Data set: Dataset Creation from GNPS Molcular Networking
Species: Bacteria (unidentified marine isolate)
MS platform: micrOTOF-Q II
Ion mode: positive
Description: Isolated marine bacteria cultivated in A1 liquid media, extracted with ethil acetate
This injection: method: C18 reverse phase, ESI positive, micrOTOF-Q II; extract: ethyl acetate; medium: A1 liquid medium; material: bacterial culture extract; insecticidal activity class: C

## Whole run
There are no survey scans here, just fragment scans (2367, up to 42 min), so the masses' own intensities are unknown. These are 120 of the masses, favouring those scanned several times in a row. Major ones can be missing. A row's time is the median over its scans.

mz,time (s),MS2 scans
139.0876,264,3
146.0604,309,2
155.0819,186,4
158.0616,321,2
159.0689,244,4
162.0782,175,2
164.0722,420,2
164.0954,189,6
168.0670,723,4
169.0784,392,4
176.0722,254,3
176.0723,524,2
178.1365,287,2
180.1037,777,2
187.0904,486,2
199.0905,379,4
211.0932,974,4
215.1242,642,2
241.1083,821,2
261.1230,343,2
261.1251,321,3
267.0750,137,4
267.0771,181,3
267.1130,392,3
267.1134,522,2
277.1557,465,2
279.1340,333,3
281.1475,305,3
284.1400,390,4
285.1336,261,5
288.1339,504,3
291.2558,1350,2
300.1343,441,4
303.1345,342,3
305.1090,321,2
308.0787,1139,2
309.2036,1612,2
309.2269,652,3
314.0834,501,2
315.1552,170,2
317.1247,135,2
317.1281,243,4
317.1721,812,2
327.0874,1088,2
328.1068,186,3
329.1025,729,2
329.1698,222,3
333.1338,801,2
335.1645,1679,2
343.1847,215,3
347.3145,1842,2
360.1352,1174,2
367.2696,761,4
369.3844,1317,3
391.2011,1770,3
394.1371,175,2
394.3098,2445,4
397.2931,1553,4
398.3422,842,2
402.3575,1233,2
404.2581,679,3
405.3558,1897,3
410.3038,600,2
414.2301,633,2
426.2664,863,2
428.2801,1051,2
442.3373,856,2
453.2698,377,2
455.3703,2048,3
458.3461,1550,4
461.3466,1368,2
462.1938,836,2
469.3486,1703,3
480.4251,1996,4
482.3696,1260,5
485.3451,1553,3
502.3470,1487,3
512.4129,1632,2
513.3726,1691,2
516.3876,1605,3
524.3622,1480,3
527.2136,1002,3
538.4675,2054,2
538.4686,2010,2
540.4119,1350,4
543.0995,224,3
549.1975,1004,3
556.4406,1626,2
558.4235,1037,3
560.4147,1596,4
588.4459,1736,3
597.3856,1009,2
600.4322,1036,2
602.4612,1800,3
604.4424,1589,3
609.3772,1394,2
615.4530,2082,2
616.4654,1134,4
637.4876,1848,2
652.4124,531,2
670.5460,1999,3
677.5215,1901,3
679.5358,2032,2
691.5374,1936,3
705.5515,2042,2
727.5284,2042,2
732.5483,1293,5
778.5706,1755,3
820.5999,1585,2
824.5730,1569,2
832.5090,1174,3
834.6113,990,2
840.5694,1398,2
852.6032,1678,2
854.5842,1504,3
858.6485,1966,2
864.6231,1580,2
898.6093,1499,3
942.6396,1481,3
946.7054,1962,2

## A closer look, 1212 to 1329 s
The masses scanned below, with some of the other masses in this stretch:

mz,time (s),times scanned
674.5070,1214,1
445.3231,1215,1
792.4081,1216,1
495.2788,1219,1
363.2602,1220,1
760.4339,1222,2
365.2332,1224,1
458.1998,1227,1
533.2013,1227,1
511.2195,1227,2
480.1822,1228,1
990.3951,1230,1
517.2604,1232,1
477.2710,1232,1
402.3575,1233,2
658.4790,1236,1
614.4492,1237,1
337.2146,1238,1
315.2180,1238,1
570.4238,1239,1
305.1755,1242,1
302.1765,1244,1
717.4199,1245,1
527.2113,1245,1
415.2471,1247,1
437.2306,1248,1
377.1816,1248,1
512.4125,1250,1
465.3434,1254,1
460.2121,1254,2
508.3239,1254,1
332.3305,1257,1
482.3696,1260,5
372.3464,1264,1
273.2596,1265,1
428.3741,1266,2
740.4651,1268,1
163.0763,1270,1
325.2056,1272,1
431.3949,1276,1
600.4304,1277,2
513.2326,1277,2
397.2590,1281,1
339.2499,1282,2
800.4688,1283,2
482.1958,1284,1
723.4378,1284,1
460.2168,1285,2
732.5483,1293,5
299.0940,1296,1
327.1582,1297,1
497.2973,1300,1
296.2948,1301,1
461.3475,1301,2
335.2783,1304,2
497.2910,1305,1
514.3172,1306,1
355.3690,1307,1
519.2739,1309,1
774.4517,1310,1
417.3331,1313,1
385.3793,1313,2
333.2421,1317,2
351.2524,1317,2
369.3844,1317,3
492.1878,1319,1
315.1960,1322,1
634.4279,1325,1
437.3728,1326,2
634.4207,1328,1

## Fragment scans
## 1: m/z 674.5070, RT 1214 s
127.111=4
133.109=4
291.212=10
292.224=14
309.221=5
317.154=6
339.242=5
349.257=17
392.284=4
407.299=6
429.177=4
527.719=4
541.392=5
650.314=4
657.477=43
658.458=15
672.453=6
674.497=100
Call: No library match. Candidate ion formulas, none certain: C40H68NO7+ 0.12. Precursor loses NH3 to 657.477.

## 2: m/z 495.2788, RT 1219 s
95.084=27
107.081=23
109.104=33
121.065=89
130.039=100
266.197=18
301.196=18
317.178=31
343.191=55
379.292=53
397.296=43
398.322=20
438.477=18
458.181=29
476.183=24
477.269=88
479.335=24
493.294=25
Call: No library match. Formula: undetermined. Precursor loses H2O to 477.269, H3PO4 to 397.296.

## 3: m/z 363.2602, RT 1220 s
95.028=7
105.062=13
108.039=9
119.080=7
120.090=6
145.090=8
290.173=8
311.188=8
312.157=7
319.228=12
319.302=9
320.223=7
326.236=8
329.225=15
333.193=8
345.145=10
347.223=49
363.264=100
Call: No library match. Formula: undetermined. Low-mass fragments fit 119.080 C4H11N2O2+.

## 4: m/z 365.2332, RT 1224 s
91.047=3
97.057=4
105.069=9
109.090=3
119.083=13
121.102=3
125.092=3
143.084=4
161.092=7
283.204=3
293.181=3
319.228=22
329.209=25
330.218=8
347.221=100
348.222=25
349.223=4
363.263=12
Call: Likely formula C21H32O5 ([M+H]+, ion C21H33O5+).
Ranked candidates for C21H32O5 [M+H]+: 26% Tetrahydrocortisone, CC12CCC(O)CC1CCC1C2C(=O)CC2(C)C1CCC2(O)C(=O)CO | 74% none of these
Fragment ions: 347.221 = C21H31O4+ (H2O lost) | 329.209 = C21H29O3+ (2 H2O lost) | 319.228 = C20H31O3+ (CH2O2 lost) | 143.084 = C11H11+ | 105.069 = C8H9+

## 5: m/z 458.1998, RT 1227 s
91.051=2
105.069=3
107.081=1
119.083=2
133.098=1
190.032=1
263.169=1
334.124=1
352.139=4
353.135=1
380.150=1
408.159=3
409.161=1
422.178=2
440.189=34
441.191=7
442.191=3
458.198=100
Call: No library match. Formula: undetermined. Precursor loses H2O to 440.189.

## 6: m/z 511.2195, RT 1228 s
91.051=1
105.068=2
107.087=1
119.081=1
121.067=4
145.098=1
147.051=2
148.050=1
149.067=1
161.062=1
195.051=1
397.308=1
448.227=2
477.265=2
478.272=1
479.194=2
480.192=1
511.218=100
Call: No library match. Formula: undetermined. Precursor loses CH4O to 479.194. Low-mass fragments fit 107.087 C8H11+.

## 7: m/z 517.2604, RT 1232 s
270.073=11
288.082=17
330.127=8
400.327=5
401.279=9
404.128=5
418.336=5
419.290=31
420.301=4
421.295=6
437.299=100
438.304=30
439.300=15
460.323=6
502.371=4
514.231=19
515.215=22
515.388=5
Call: Ion formula probably C27H42NaO6S+.
Fragment ions: 437.299 = C27H42NaO3+ (SO3 lost) | 419.290 = C27H40NaO2+ (H2O4S lost) | 401.279 = C24H42NaOS+

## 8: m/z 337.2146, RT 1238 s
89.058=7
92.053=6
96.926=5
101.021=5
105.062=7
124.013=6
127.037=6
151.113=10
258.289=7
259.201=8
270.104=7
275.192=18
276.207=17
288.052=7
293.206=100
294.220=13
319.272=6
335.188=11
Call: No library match. Formula: undetermined. Low-mass fragments fit 151.113 C10H15O+, 89.058 C4H9O2+.

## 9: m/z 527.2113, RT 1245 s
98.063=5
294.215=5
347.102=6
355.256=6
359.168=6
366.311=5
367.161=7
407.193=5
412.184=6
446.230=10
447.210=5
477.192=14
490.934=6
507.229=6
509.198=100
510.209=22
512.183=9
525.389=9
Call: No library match. Formula: undetermined. Precursor loses H2O to 509.198.

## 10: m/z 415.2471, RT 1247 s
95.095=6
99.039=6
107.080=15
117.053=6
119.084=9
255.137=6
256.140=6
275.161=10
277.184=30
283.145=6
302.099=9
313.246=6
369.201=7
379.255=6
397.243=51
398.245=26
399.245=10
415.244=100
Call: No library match. Formula: undetermined. Precursor loses C2H6O to 369.201. Low-mass fragments fit 117.053 C5H9O3+.

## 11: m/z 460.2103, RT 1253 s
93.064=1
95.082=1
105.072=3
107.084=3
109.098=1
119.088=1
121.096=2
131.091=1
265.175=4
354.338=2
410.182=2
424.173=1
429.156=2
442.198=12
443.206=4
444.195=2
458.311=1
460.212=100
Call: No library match. Candidate ion formulas, none certain: C20H34N3O7S+ 0.12. Precursor loses H2O to 442.198.

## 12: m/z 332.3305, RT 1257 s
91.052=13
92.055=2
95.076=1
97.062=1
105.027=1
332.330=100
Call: Ion formula probably C23H42N+.

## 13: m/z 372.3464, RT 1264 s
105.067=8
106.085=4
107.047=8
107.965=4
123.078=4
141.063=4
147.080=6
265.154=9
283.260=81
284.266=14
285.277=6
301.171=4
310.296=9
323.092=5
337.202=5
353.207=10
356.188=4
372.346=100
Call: Ion formula probably C22H46NO3+.
Fragment ions: 372.346 = C22H46NO3+ precursor | 285.277 = C18H37O2+ (C4H9NO lost) | 283.260 = C18H35O2+ (C4H11NO lost) | 107.047 = C7H7O+ | 106.085 = C4H12NO2+

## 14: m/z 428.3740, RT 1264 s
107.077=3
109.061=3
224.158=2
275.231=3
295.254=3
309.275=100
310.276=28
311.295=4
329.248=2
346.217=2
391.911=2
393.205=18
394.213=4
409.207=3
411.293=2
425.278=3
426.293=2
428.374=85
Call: Ion formula probably C25H50NO4+.
Fragment ions: 428.374 = C25H50NO4+ precursor | 309.275 = C20H37O2+

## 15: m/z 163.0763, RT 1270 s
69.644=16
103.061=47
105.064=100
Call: Likely formula C10H10O2 ([M+H]+, ion C10H11O2+). Much of the strong signal is not assigned to this ion.

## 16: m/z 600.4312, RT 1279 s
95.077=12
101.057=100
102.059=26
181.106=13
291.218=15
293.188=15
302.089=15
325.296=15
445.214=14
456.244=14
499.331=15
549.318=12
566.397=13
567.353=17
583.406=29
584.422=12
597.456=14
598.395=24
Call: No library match. Candidate ion formulas, none certain: C35H58N3O5+ 0.08. Precursor loses NH3 to 583.406.

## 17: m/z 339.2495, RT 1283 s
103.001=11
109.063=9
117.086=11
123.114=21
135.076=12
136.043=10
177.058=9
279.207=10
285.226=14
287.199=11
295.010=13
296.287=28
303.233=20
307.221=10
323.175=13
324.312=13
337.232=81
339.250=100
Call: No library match. Formula: undetermined. Precursor loses CH4O to 307.221. Low-mass fragments fit 103.001 C3H3O4+.

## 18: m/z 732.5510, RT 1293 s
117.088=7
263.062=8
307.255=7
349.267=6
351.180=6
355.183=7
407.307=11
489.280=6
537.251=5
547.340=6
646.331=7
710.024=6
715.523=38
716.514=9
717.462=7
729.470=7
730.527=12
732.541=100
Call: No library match. Candidate ion formulas, none certain: C42H74N3O7+ 0.26; C40H75N3NaO7+ 0.08. Precursor loses NH3 to 715.523.

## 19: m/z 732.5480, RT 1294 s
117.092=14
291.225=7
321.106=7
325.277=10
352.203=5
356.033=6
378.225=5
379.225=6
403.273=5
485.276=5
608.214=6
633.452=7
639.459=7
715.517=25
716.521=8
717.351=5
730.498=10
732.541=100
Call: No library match. Formula: undetermined. Precursor loses NH3 to 715.517. Low-mass fragments fit 117.092 C6H13O2+.

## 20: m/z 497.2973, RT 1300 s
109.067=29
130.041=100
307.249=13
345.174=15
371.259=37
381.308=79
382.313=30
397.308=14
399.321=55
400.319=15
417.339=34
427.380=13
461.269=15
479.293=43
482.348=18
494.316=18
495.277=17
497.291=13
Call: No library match. Formula: undetermined. Precursor loses SO3 to 417.339, H3PO4 to 399.321.

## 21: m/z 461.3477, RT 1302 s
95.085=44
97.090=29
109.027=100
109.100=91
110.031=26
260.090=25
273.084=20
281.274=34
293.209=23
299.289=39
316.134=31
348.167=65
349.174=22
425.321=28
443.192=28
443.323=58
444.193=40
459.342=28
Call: Ion formula probably C25H49O7+. Much of the strong signal is not assigned to this ion.

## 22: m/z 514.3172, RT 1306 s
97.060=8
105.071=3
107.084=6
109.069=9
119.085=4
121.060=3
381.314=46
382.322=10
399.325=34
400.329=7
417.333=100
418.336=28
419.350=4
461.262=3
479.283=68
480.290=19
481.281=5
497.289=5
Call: Ion formula probably C27H48NO6S+.
Fragment ions: 497.289 = C27H45O6S+ (NH3 lost) | 479.283 = C27H43O5S+ (H2O + NH3 lost) | 417.333 = C27H45O3+ (H3NO3S lost) | 399.325 = C24H47O2S+ | 381.314 = C24H45OS+ | 119.085 = C9H11+ | 107.084 = C8H11+

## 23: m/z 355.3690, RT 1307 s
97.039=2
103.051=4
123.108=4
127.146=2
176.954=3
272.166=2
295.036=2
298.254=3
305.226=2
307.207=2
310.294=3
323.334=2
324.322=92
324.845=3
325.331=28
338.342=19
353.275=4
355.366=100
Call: Likely formula C22H46N2O ([M+H]+, ion C22H47N2O+).
Fragment ions: 355.366 = C22H47N2O+ precursor | 338.342 = C22H44NO+ (NH3 lost) | 324.322 = C21H42NO+ (CH5N lost)

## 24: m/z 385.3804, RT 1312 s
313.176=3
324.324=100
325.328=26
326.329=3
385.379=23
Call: Likely formula C23H48N2O2 ([M+H]+, ion C23H49N2O2+).
Ranked candidates for C23H48N2O2 [M+H]+: 49% N,N-dimethyl-3-(octadecanoylamino)propan-1-amine oxide, CCCCCCCCCCCCCCCCCC(=O)NCCC[N+](C)(C)[O-] | 51% none of these
Fragment ions: 385.379 = C23H49N2O2+ precursor | 324.324 = C21H42NO+ (C2H7NO lost)

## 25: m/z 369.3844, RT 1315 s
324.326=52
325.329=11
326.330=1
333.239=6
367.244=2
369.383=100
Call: Likely Stearamidopropyl dimethylamine, CCCCCCCCCCCCCCCCCC(=O)NCCCN(C)C or a close isomer (C23H48N2O, [M+H]+). Class: Fatty Acyls.
Fragment ions: 369.383 = C23H49N2O+ precursor | 324.326 = C21H42NO+ (C2H7N lost)

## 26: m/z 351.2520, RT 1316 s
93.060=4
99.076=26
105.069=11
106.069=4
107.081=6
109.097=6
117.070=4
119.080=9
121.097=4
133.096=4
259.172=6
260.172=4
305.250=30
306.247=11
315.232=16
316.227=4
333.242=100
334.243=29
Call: Likely formula C21H34O4 ([M+H]+, ion C21H35O4+).
Fragment ions: 333.242 = C21H33O3+ (H2O lost) | 315.232 = C21H31O2+ (2 H2O lost) | 305.250 = C20H33O2+ (CH2O2 lost) | 117.070 = C9H9+ | 105.069 = C8H9+

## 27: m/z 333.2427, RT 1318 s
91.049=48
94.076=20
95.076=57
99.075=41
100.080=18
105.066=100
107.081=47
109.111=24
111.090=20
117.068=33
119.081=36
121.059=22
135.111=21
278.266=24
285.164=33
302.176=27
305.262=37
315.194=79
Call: Ion formula probably C21H33O3+. This ion alone may not settle the call. Much of the strong signal is not assigned to this ion.

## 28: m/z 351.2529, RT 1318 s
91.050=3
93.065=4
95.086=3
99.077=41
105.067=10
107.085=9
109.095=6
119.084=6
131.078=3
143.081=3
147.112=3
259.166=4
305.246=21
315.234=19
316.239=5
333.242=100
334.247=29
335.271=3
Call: Likely formula C21H34O4 ([M+H]+, ion C21H35O4+).
Fragment ions: 333.242 = C21H33O3+ (H2O lost) | 315.234 = C21H31O2+ (2 H2O lost) | 305.246 = C20H33O2+ (CH2O2 lost) | 119.084 = C9H11+ | 107.085 = C8H11+

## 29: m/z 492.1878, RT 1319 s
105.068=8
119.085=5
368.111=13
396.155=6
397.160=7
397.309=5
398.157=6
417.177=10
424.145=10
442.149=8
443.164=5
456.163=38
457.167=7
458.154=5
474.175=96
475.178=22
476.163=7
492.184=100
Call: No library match. Formula: undetermined. Precursor loses H2O to 474.175, 2 H2O to 456.163.

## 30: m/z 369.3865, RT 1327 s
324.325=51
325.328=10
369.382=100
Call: Likely Stearamidopropyl dimethylamine, CCCCCCCCCCCCCCCCCC(=O)NCCCN(C)C or a close isomer (C23H48N2O, [M+H]+).
Fragment ions: 369.382 = C23H49N2O+ precursor | 324.325 = C21H42NO+ (C2H7N lost)

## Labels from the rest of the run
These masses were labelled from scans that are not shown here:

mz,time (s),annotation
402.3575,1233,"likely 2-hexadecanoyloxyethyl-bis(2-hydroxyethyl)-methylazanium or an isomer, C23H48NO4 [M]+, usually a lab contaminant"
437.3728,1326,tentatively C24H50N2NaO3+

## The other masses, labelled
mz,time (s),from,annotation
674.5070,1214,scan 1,unassigned
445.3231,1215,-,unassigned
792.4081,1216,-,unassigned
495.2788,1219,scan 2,unassigned
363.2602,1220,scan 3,unassigned
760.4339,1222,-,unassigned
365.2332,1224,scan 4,probably C21H32O5 [M+H]+
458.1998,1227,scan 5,unassigned
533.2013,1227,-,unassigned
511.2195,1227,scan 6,unassigned
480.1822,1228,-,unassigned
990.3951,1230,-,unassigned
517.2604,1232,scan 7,tentatively C27H42NaO6S+
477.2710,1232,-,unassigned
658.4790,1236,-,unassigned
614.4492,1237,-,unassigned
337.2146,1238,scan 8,unassigned
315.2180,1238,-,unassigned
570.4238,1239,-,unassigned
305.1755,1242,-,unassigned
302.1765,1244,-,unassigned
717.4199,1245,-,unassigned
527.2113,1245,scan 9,unassigned
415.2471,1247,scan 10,unassigned
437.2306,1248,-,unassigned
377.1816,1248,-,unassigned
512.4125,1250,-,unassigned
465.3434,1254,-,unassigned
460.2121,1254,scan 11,unassigned
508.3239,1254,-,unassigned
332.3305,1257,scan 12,tentatively C23H42N+
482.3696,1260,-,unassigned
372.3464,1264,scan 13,tentatively C22H46NO3+
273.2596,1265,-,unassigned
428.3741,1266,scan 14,tentatively C25H50NO4+
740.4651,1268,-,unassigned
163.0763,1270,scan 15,probably C10H10O2 [M+H]+ (the spectrum may be mixed)
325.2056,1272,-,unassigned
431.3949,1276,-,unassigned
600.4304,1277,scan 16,unassigned
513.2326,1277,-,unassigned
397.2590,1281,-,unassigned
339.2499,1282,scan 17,unassigned
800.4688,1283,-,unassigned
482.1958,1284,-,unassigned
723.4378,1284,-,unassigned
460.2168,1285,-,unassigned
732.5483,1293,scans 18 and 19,unassigned
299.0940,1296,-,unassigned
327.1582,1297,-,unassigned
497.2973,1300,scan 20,unassigned
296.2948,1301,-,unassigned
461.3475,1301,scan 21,tentatively C25H49O7+ (the spectrum may be mixed)
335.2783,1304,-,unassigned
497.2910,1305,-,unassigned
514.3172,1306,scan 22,tentatively C27H48NO6S+
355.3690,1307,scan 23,probably C22H46N2O [M+H]+
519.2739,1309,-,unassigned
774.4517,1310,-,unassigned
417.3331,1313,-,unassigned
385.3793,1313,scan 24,probably C23H48N2O2 [M+H]+
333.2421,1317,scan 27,tentatively C21H33O3+ (the spectrum may be mixed)
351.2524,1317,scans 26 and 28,probably C21H34O4 [M+H]+
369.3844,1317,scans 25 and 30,"likely Stearamidopropyl dimethylamine or an isomer, C23H48N2O [M+H]+, usually a lab contaminant"
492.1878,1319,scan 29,unassigned
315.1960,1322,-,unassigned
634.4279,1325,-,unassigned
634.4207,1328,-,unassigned